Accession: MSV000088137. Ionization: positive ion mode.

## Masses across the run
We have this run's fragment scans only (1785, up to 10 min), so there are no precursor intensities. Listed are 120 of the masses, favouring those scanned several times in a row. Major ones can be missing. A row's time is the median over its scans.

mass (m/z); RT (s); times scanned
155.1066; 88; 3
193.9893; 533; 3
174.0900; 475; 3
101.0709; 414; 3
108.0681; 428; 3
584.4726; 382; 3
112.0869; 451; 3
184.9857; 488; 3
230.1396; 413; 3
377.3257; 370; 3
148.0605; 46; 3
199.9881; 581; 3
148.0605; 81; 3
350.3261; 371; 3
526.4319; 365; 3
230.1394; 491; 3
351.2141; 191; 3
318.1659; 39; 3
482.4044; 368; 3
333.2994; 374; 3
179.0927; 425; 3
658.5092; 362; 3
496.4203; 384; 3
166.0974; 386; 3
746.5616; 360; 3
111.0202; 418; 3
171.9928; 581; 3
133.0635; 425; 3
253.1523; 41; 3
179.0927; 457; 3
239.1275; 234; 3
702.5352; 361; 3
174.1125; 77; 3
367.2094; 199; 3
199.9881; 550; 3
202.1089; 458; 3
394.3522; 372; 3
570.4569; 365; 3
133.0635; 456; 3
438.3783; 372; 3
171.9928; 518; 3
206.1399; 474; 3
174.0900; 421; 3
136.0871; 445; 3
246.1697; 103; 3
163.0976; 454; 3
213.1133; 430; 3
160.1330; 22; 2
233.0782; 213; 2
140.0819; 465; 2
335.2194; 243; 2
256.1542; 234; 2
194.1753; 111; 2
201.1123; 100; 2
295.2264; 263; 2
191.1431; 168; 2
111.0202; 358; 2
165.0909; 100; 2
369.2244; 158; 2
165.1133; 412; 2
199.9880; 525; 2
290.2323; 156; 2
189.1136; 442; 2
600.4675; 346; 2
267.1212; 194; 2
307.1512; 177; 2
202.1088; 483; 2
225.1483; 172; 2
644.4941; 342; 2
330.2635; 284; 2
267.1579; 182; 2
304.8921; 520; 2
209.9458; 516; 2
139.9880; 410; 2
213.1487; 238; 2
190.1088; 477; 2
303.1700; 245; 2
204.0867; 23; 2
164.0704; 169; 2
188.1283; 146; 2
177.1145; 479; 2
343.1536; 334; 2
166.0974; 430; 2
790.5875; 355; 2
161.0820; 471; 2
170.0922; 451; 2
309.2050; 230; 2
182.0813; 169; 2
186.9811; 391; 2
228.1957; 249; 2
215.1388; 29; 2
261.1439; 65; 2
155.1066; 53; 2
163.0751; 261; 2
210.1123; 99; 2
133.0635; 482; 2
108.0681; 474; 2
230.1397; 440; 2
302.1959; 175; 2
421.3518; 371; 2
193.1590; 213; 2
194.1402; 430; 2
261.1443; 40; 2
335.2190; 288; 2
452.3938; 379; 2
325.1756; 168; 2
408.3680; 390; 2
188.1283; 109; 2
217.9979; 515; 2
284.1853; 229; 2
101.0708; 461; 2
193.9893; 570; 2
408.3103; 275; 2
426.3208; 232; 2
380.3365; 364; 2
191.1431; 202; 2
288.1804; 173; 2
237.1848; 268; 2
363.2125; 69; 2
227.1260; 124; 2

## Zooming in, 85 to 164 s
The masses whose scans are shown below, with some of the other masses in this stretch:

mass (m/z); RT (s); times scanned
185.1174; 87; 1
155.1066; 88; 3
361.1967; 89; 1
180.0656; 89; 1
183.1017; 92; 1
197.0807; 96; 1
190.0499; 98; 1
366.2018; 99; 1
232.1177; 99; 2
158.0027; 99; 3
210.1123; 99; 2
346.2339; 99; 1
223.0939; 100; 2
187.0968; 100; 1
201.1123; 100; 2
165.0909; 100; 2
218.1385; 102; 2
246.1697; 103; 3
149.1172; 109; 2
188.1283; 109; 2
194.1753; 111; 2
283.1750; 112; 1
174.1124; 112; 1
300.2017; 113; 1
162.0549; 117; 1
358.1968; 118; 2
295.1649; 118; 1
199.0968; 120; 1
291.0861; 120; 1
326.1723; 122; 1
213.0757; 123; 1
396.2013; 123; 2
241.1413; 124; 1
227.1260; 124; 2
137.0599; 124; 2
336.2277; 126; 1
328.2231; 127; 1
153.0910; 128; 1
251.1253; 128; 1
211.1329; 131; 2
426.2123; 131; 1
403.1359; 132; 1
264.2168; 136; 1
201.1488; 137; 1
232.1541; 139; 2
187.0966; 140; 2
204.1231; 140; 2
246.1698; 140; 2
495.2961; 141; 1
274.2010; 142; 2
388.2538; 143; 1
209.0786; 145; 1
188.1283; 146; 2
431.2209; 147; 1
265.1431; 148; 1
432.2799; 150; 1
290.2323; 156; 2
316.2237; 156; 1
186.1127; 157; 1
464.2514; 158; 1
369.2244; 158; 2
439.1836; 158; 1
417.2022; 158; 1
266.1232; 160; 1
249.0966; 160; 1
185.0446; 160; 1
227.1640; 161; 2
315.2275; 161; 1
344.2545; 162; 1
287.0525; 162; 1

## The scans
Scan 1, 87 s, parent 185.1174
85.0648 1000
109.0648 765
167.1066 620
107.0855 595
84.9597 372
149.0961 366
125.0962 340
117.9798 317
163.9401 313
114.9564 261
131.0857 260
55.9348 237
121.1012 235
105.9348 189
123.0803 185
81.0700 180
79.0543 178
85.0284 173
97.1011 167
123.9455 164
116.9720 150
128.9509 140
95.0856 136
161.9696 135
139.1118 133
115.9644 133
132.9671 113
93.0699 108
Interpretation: C10H17O3+; most likely C10H16O3 as [M+H]+. No structure assigned.
Fragment ions: 167.1066 C10H15O2+ | 149.0961 C10H13O+ | 139.1118 C9H15O+ | 131.0857 C10H11+ | 125.0962 C8H13O+ | 123.0803 C8H11O+ | 121.1012 C9H13+ | 109.0648 C7H9O+ | 107.0855 C8H11+ | 97.1011 C7H13+ | 95.0856 C7H11+ | 93.0699 C7H9+ | 85.0648 C5H9O+ | 85.0284 C4H5O2+ | 81.0700 C6H9+ | 79.0543 C6H7+

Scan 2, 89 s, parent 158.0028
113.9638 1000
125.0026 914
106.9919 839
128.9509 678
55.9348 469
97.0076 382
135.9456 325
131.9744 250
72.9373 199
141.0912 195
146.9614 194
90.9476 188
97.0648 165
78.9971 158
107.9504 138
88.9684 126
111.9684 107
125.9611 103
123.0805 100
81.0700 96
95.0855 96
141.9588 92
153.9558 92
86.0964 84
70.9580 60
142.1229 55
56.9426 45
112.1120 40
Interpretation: Reads as iron adduct ion (FeC5H10O2+).

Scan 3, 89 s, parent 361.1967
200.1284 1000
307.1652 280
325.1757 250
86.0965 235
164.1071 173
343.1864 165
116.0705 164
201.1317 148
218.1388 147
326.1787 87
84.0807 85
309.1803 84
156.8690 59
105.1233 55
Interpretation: C16H29N2O7+; most likely C16H28N2O7 as [M+H]+. No structure assigned. Class: Carboxylic acids and derivatives.
Fragment ions: 343.1864 C16H27N2O6+ | 325.1757 C16H25N2O5+ | 307.1652 C16H23N2O4+ | 218.1388 C10H20NO4+ | 200.1284 C10H18NO3+ | 164.1071 C10H14NO+ | 116.0705 C5H10NO2+ | 86.0965 C5H12N+ | 84.0807 C5H10N+

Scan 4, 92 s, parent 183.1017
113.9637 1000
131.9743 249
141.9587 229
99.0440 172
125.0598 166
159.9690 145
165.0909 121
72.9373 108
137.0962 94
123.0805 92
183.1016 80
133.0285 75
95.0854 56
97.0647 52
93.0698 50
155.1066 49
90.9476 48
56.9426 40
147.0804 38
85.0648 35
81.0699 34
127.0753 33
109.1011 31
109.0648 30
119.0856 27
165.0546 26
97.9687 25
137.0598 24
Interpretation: Reads as inorganic or metal-containing ion.

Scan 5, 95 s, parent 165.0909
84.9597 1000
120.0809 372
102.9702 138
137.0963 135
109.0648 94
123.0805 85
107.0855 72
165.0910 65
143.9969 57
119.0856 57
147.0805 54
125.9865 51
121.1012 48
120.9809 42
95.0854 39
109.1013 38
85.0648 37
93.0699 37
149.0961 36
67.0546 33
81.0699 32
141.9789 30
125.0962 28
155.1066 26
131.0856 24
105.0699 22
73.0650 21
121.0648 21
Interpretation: Losses from the precursor: CO to 137.0963. Low-mass fragments fit 137.0963 C9H13O+, 123.0805 C8H11O+, 120.0809 C8H10N+, 119.0856 C9H11+, 109.0648 C7H9O+, 107.0855 C8H11+.

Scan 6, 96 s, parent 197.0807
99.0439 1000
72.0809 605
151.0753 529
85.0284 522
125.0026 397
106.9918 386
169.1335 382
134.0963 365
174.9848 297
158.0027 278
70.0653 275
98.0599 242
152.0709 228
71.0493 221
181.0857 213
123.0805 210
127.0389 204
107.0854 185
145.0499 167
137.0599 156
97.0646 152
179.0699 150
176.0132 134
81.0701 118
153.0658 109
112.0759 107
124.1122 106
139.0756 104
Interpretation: The ion at 99.0439 would be the monomer if this is a proton-bound dimer. Losses from the precursor: H2O to 179.0699, CH2O2 to 151.0753, C2H4O2 to 137.0599, C2H2O3 to 123.0805. Low-mass fragments fit 153.0658 C7H9N2O2+, 152.0709 C8H10NO2+, 145.0499 C6H9O4+, 139.0756 C8H11O2+, 137.0599 C8H9O2+, 134.0963 C9H12N+, 127.0389 C6H7O3+, 123.0805 C8H11O+, 107.0854 C8H11+, 99.0439 C5H7O2+, 97.0646 C6H9O+, 85.0284 C4H5O2+, 81.0701 C6H9+, 71.0493 C4H7O+.

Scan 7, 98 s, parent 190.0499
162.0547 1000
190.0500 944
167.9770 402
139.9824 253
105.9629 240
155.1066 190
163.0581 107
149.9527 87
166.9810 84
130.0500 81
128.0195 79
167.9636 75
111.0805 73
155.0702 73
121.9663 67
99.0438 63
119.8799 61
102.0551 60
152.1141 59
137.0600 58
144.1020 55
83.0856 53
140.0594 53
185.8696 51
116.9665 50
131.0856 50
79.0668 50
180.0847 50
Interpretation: Likely Kynurenic acid, O=C(O)c1cc(=O)c2ccccc2[nH]1 (C10H7NO3, [M+H]+).

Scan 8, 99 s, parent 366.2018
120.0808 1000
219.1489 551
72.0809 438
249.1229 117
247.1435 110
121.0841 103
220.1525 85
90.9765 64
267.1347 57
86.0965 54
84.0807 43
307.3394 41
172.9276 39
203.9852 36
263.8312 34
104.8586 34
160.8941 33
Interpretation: C18H28N3O5+; most likely C18H27N3O5 as [M+H]+. No structure assigned. Class: Polypeptides.
Fragment ions: 267.1347 C13H19N2O4+ | 249.1229 C13H17N2O3+ | 247.1435 C14H19N2O2+ | 219.1489 C13H19N2O+ | 120.0808 C8H10N+ | 86.0965 C5H12N+ | 84.0807 C5H10N+ | 72.0809 C4H10N+

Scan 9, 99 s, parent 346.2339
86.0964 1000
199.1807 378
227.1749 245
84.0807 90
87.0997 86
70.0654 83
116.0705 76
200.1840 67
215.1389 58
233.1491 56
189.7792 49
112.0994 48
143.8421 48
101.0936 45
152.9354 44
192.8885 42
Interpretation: [M+H]+ of C16H31N3O5; a weak lead is Leu-Leu-Thr, CC(C)CC(N)C(=O)NC(CC(C)C)C(=O)NC(C(=O)O)C(C)O or something close to it. Class: Polypeptides.
Fragment ions: 233.1491 C10H21N2O4+ | 227.1749 C12H23N2O2+ | 215.1389 C10H19N2O3+ | 199.1807 C11H23N2O+ | 116.0705 C5H10NO2+ | 86.0964 C5H12N+ | 84.0807 C5H10N+ | 70.0654 C4H8N+

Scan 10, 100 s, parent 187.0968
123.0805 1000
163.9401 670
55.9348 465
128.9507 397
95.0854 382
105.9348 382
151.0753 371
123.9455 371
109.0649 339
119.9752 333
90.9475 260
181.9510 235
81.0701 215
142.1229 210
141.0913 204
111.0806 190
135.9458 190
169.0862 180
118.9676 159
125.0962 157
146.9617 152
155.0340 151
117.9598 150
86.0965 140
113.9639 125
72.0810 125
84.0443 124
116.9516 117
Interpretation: Losses from the precursor: H2O to 169.0862, 2 H2O to 151.0753, CH2O2 to 141.0913, CH2O2 + H2O to 123.0805. Low-mass fragments fit 169.0862 C9H13O3+, 141.0913 C8H13O2+, 125.0962 C8H13O+, 123.0805 C8H11O+, 111.0806 C7H11O+, 109.0649 C7H9O+, 95.0854 C7H11+, 81.0701 C6H9+.

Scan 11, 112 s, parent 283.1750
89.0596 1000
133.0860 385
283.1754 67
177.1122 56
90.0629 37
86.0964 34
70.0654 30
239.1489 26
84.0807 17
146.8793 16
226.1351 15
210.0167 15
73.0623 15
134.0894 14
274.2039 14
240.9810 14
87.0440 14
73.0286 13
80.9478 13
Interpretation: [M+H]+ of Hexaethylene glycol (C12H26O7); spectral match. OCCOCCOCCOCCOCCOCCO. Compound class: Organic oxygen compounds > Organooxygen compounds.
Fragment ions: 283.1754 C12H27O7+ (precursor) | 239.1489 C10H23O6+ | 177.1122 C8H17O4+ (*CCOCCOCCOCCO) | 133.0860 C6H13O3+ (*CCOCCOCCO) | 89.0596 C4H9O2+ (*CCOCCO) | 87.0440 C4H7O2+

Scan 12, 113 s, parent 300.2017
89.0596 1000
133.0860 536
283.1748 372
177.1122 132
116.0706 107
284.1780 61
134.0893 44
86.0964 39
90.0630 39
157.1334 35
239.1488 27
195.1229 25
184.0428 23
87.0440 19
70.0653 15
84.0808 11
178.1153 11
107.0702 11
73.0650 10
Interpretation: Elutes with scan 11, and the two masses fit one molecule, C12H26O7, as [M+H]+ there and [M+NH4]+ here. That would make the ion C12H30NO7+.
Fragment ions: 283.1748 C12H27O7+ | 133.0860 C6H13O3+ | 89.0596 C4H9O2+

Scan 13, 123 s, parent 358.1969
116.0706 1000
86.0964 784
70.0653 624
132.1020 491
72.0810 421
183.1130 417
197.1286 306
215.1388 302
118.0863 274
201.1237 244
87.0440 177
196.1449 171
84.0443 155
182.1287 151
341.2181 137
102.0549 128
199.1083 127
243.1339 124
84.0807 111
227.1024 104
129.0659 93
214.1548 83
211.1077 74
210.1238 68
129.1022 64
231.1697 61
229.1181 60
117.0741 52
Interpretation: C16H28N3O6+; most likely C16H27N3O6 as [M+H]+. No structure assigned. Class: Carboxylic acids and derivatives.
Fragment ions: 243.1339 C11H19N2O4+ | 231.1697 C11H23N2O3+ | 229.1181 C10H17N2O4+ | 227.1024 C10H15N2O4+ | 215.1388 C10H19N2O3+ | 214.1548 C10H20N3O2+ | 211.1077 C10H15N2O3+ | 210.1238 C10H16N3O2+ | 201.1237 C9H17N2O3+ | 199.1083 C9H15N2O3+ | 197.1286 C10H17N2O2+ | 196.1449 C10H18N3O+ | 183.1130 C9H15N2O2+ | 182.1287 C9H16N3O+ | 132.1020 C6H14NO2+ | 129.1022 C6H13N2O+ | 129.0659 C5H9N2O2+ | 118.0863 C5H12NO2+ | 116.0706 C5H10NO2+ | 102.0549 C4H8NO2+ | 87.0440 C4H7O2+ | 86.0964 C5H12N+ | 84.0807 C5H10N+ | 84.0443 C4H6NO+ | 72.0810 C4H10N+ | 70.0653 C4H8N+
Structure candidates for C16H27N3O6 [M+H]+, most likely first: Glu-Ile-Pro, CCC(C)C(NC(=O)C(N)CCC(=O)O)C(=O)N1CCCC1C(=O)O 22% | Glu-Leu-Pro, CC(C)CC(NC(=O)C(N)CCC(=O)O)C(=O)N1CCCC1C(=O)O 11% | none of these 67%

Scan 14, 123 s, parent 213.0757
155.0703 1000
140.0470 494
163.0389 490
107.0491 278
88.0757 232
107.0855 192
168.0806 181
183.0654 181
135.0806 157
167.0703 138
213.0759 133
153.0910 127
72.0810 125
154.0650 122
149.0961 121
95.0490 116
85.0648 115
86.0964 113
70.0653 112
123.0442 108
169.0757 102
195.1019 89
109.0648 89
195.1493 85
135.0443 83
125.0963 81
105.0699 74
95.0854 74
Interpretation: Level 4: C10H12O5 | [M+H]+.
Fragment ions: 213.0759 C10H13O5+ (precursor) | 183.0654 C9H11O4+ | 167.0703 C9H11O3+ | 163.0389 C9H7O3+ | 155.0703 C8H11O3+ | 140.0470 C7H8O3+• | 135.0806 C9H11O+ | 135.0443 C8H7O2+ | 125.0963 C8H13O+ | 123.0442 C7H7O2+ | 109.0648 C7H9O+ | 107.0855 C8H11+ | 107.0491 C7H7O+ | 105.0699 C8H9+ | 95.0854 C7H11+ | 95.0490 C6H7O+ | 85.0648 C5H9O+

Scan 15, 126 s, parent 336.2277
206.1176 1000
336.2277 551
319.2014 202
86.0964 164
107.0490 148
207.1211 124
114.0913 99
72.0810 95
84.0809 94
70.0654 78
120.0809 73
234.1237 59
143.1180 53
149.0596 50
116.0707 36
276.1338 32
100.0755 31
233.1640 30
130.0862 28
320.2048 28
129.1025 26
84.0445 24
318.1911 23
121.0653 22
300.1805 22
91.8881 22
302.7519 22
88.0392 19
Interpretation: C18H30N3O3+; most likely C18H29N3O3 as [M+H]+. No structure assigned. Class: Phenols.
Fragment ions: 336.2277 C18H30N3O3+ (precursor) | 319.2014 C18H27N2O3+ | 234.1237 C12H16N3O2+ | 206.1176 C12H16NO2+ | 149.0596 C9H9O2+ | 143.1180 C7H15N2O+ | 120.0809 C8H10N+ | 114.0913 C6H12NO+ | 107.0490 C7H7O+ | 86.0964 C5H12N+ | 84.0809 C5H10N+ | 72.0810 C4H10N+ | 70.0654 C4H8N+
Structure candidates for C18H29N3O3 [M+H]+, most likely first: CC(=O)NCCCCNCCCNC(=O)CCc1ccc(O)cc1 (in silico) 20% | none of these 80%

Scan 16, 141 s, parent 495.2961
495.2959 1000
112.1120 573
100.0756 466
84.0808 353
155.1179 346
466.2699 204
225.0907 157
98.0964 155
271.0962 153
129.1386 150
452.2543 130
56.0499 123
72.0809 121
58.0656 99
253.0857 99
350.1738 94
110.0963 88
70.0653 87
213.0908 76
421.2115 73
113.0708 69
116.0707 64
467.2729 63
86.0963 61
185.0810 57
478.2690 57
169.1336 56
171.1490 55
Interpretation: C28H39N4O4+; most likely C28H38N4O4 as [M+H]+. No structure assigned. Class: Macrolactams.
Fragment ions: 495.2959 C28H39N4O4+ (precursor) | 478.2690 C28H36N3O4+ | 466.2699 C27H36N3O4+ | 452.2543 C26H34N3O4+ | 421.2115 C25H29N2O4+ | 271.0962 C16H15O4+ | 253.0857 C16H13O3+ | 225.0907 C15H13O2+ | 213.0908 C14H13O2+ | 185.0810 C9H13O4+ | 171.1490 C9H19N2O+ | 169.1336 C9H17N2O+ | 155.1179 C8H15N2O+ | 129.1386 C7H17N2+ | 116.0707 C5H10NO2+ | 113.0708 C5H9N2O+ | 112.1120 C7H14N+ | 110.0963 C7H12N+ | 100.0756 C5H10NO+ | 98.0964 C6H12N+ | 86.0963 C5H12N+ | 84.0808 C5H10N+ | 72.0809 C4H10N+ | 70.0653 C4H8N+ | 58.0656 C3H8N+ | 56.0499 C3H6N+
Structure candidates for C28H38N4O4 [M+H]+, most likely first: O=C1CC2NCCCNCCCCN(CCCN1)C(=O)CCc1ccc(O)c(c1)Oc1ccc2cc1 (in silico) 17% | O=C1CC2NCCCNCCCCN(CCCN1)C(=O)C(Cc1ccc(O)cc1)c1cc2ccc1O (in silico) 3% | none of these 80%

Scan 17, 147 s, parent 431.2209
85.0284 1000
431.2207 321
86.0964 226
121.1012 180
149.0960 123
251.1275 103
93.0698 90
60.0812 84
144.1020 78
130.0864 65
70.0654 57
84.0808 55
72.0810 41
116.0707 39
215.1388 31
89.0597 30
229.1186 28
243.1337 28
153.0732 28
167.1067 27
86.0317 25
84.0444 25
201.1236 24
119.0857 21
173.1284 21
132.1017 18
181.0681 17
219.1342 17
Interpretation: Candidate ion formulas, none certain: C20H35N2O6S+ 0.53. If right, neutral C20H34N2O6S, [M+H]+. Under C20H35N2O6S+: fragments: 251.1275 C14H19O4+, 149.0960 C10H13O+, 144.1020 C7H14NO2+, 130.0864 C6H12NO2+, 121.1012 C9H13+, 93.0698 C7H9+, 86.0964 C5H12N+, 85.0284 C4H5O2+, 84.0808 C5H10N+, 72.0810 C4H10N+, 70.0654 C4H8N+, 60.0812 C3H10N+.

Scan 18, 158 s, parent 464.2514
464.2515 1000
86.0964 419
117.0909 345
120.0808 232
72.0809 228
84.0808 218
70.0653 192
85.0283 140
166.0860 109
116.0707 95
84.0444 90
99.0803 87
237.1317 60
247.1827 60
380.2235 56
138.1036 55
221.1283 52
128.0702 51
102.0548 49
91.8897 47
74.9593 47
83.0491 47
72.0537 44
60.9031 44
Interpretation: C25H35N3NaO4+; most likely C25H35N3O4 as [M+Na]+. No structure assigned. Another ion of the same compound would help confirm this.
Fragment ions: 464.2515 C25H35N3NaO4+ (precursor) | 380.2235 C24H30NO3+ | 221.1283 C12H17N2O2+ | 166.0860 C9H12NO2+ | 128.0702 C6H10NO2+ | 120.0808 C8H10N+ | 117.0909 C6H13O2+ | 116.0707 C5H10NO2+ | 102.0548 C4H8NO2+ | 99.0803 C6H11O+ | 86.0964 C5H12N+ | 85.0283 C4H5O2+ | 84.0808 C5H10N+ | 84.0444 C4H6NO+ | 83.0491 C5H7O+ | 72.0809 C4H10N+ | 70.0653 C4H8N+

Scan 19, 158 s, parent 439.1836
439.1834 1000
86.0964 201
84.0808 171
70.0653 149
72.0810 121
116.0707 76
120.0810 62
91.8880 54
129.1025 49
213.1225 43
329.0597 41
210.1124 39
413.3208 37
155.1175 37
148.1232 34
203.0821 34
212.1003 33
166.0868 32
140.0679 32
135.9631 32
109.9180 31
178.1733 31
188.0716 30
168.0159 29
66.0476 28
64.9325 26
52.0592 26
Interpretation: C22H28N2NaO6+; most likely C22H28N2O6 as [M+Na]+. No structure assigned. Class: Phenols. Another ion of the same compound would help confirm this.
Fragment ions: 439.1834 C22H28N2NaO6+ (precursor) | 213.1225 C10H17N2O3+ | 210.1124 C11H16NO3+ | 188.0716 C11H10NO2+ | 168.0159 C6H4N2O4+• | 166.0868 C9H12NO2+ | 155.1175 C8H15N2O+ | 140.0679 C5H11NNaO2+ | 129.1025 C6H13N2O+ | 120.0810 C8H10N+ | 116.0707 C5H10NO2+ | 86.0964 C5H12N+ | 84.0808 C5H10N+ | 72.0810 C4H10N+ | 70.0653 C4H8N+

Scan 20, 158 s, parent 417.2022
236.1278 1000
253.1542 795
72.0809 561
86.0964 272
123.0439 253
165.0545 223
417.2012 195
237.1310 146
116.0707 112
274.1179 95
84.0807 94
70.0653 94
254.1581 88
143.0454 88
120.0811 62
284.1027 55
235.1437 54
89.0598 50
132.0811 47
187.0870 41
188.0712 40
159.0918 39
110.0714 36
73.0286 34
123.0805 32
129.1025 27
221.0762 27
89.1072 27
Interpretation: Comes out with scan 19, and together they fit one molecule, C22H28N2O6, as [M+Na]+ there and [M+H]+ here. The ion is then C22H29N2O6+.
Fragment ions: 417.2012 C22H29N2O6+ (precursor) | 253.1542 C13H21N2O3+ | 236.1278 C13H18NO3+ | 235.1437 C13H19N2O2+ | 188.0712 C11H10NO2+ | 187.0870 C11H11N2O+ | 165.0545 C9H9O3+ | 143.0454 C5H7N2O3+ | 132.0811 C9H10N+ | 123.0439 C7H7O2+ | 120.0811 C8H10N+ | 116.0707 C5H10NO2+ | 86.0964 C5H12N+ | 84.0807 C5H10N+ | 72.0809 C4H10N+ | 70.0653 C4H8N+
Structure candidates for C22H28N2O6 [M+H]+, most likely first: O=C(CCc1ccc(O)c(O)c1)NCCCCNC(=O)CCc1ccc(O)c(O)c1 (in silico) 20% | O=C(CCc1ccc(O)cc1O)NCCCCNC(=O)CCc1ccc(O)cc1O 4% | none of these 76%

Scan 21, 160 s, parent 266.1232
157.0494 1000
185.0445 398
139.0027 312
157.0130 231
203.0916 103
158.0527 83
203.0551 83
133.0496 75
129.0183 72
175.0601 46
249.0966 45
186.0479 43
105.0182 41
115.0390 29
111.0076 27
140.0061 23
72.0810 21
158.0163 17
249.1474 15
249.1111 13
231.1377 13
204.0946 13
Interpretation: C10H20NO7+; most likely C10H16O7 as [M+NH4]+. No structure assigned. Class: Carboxylic acids and derivatives.
Fragment ions: 249.0966 C10H17O7+ | 203.0916 C9H15O5+ | 203.0551 C8H11O6+ | 185.0445 C8H9O5+ | 175.0601 C7H11O5+ | 157.0494 C7H9O4+ | 133.0496 C5H9O4+ | 129.0183 C5H5O4+ | 105.0182 C3H5O4+
Structure candidates for C10H16O7 [M+NH4]+, most likely first: CCOC(=O)CC(O)(CC(=O)OCC)C(=O)O 24% | 5-ethoxy-3-ethoxycarbonyl-3-hydroxy-5-oxopentanoic acid, CCOC(=O)CC(O)(CC(=O)O)C(=O)OCC 18% | 2-ethoxy-3-(2-ethoxy-2-oxoethyl)butanedioic acid, CCOC(=O)CC(C(=O)O)C(OCC)C(=O)O 4% | 2-ethoxy-2-(2-ethoxy-2-oxoethyl)butanedioic acid, CCOC(=O)CC(CC(=O)O)(OCC)C(=O)O 3% | none of these 51%

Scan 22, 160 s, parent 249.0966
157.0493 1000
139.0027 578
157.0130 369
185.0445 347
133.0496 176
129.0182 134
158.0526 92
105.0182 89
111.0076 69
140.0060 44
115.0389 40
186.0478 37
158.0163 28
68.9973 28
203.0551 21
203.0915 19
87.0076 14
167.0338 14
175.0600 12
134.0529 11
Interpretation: Comes out with scan 21, and the two masses fit one molecule, C10H16O7, as [M+NH4]+ there and [M+H]+ here. So this ion is probably C10H17O7+.
Fragment ions: 185.0445 C8H9O5+ | 157.0493 C7H9O4+ | 133.0496 C5H9O4+ | 129.0182 C5H5O4+ | 111.0076 C5H3O3+ | 105.0182 C3H5O4+

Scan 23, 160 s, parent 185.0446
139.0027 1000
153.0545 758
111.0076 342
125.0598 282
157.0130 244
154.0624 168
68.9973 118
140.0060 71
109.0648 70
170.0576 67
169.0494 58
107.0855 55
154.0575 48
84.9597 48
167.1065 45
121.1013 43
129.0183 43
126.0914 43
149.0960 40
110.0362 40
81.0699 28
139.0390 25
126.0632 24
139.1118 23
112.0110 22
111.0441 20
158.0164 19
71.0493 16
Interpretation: Ion formula probably C8H9O5+.
Fragment ions: 157.0130 C6H5O5+ | 129.0183 C5H5O4+ | 111.0076 C5H3O3+ | 68.9973 C3HO2+

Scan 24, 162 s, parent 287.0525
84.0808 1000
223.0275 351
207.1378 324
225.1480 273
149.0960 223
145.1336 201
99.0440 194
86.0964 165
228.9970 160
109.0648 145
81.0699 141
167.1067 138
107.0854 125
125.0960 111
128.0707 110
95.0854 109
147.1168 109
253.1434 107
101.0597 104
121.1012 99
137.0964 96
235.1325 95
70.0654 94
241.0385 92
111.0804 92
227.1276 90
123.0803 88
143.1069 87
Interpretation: Appears at about the same time as scan 21, and together they fit one molecule, C10H16O7, as [M+NH4]+ there and [M+K]+ here. From this scan alone: Low-mass fragments fit 128.0707 C6H10NO2+, 109.0648 C7H9O+, 101.0597 C5H9O2+, 99.0440 C5H7O2+, 86.0964 C5H12N+, 84.0808 C5H10N+, 81.0699 C6H9+, 70.0654 C4H8N+.

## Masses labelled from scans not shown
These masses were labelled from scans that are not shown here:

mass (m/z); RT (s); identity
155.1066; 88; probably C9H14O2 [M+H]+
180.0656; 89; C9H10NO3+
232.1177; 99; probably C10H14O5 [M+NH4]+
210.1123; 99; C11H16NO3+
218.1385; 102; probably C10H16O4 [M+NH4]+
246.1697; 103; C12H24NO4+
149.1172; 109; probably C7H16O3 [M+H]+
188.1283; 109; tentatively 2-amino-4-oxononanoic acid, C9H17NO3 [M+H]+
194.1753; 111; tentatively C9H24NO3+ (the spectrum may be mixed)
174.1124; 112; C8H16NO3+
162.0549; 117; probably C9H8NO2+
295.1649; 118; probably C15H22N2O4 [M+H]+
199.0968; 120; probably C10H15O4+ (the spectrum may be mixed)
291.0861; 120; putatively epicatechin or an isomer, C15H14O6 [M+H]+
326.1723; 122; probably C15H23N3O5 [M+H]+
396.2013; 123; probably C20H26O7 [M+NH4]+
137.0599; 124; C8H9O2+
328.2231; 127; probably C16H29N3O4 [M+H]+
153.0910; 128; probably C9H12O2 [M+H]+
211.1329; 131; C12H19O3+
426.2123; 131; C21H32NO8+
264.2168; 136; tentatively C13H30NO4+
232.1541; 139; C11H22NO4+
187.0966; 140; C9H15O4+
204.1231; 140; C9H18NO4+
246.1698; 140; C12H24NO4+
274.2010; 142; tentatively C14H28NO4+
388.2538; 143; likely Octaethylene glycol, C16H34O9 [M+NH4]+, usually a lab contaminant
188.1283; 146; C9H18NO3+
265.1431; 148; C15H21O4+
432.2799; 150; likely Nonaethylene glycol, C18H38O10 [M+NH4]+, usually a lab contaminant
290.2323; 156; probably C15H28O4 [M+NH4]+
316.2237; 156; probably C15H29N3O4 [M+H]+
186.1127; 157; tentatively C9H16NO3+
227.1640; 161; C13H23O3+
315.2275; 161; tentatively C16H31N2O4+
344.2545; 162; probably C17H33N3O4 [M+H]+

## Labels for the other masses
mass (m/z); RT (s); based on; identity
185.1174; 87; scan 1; probably C10H16O3 [M+H]+
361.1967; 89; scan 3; probably C16H28N2O7 [M+H]+
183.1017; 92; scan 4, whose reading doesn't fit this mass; unknown
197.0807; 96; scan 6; unknown
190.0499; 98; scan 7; likely Kynurenic acid, C10H7NO3 [M+H]+
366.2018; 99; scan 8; probably C18H27N3O5 [M+H]+
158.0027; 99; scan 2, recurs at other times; probably an iron adduct ion (perhaps background, or a peak's tail)
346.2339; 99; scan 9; tentatively Leu-Leu-Thr or an isomer, C16H31N3O5 [M+H]+
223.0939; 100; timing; probably [M+Na]+ of the molecule that gives 218.1385 (C10H16O4)
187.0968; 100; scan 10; unknown
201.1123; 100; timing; probably [M+H]+ of the molecule that gives 218.1385 (C10H16O4)
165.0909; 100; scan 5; unknown
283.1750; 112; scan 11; putatively Hexaethylene glycol, C12H26O7 [M+H]+, usually a lab contaminant
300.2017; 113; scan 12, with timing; probably [M+NH4]+ of the molecule that gives 283.1750 (putatively Hexaethylene glycol), usually a lab contaminant
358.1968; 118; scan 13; probably C16H27N3O6 [M+H]+
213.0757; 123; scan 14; probably C10H12O5 [M+H]+
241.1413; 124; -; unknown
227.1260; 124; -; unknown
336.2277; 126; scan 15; probably C18H29N3O3 [M+H]+
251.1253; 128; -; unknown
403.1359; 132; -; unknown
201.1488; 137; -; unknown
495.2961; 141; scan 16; probably C28H38N4O4 [M+H]+
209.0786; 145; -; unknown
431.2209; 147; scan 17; unknown
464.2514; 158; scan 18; probably C25H35N3O4 [M+Na]+
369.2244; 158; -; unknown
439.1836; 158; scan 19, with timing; probably [M+Na]+ of the molecule that gives 417.2022 (C22H28N2O6)
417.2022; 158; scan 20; probably C22H28N2O6 [M+H]+
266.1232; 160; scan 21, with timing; probably [M+NH4]+ of the molecule that gives 249.0966 (C10H16O7)
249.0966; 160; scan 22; probably C10H16O7 [M+H]+
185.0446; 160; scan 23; tentatively C8H9O5+
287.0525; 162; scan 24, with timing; probably [M+K]+ of the molecule that gives 249.0966 (C10H16O7)

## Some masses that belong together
- At 102 s, 3 masses probably come from one molecule, C10H16O4: 218.1385 [M+NH4]+, 201.1123 [M+H]+ and 223.0939 [M+Na]+.
- At 112 s, 2 masses probably come from one molecule, putatively Hexaethylene glycol (C12H26O7), usually a lab contaminant: 283.1750 [M+H]+ and 300.2017 [M+NH4]+.
- At 158 s, 2 masses probably come from one molecule, C22H28N2O6: 417.2022 [M+H]+ and 439.1836 [M+Na]+.
- At 160 s, 3 masses probably come from one molecule, C10H16O7: 249.0966 [M+H]+, 266.1232 [M+NH4]+ and 287.0525 [M+K]+.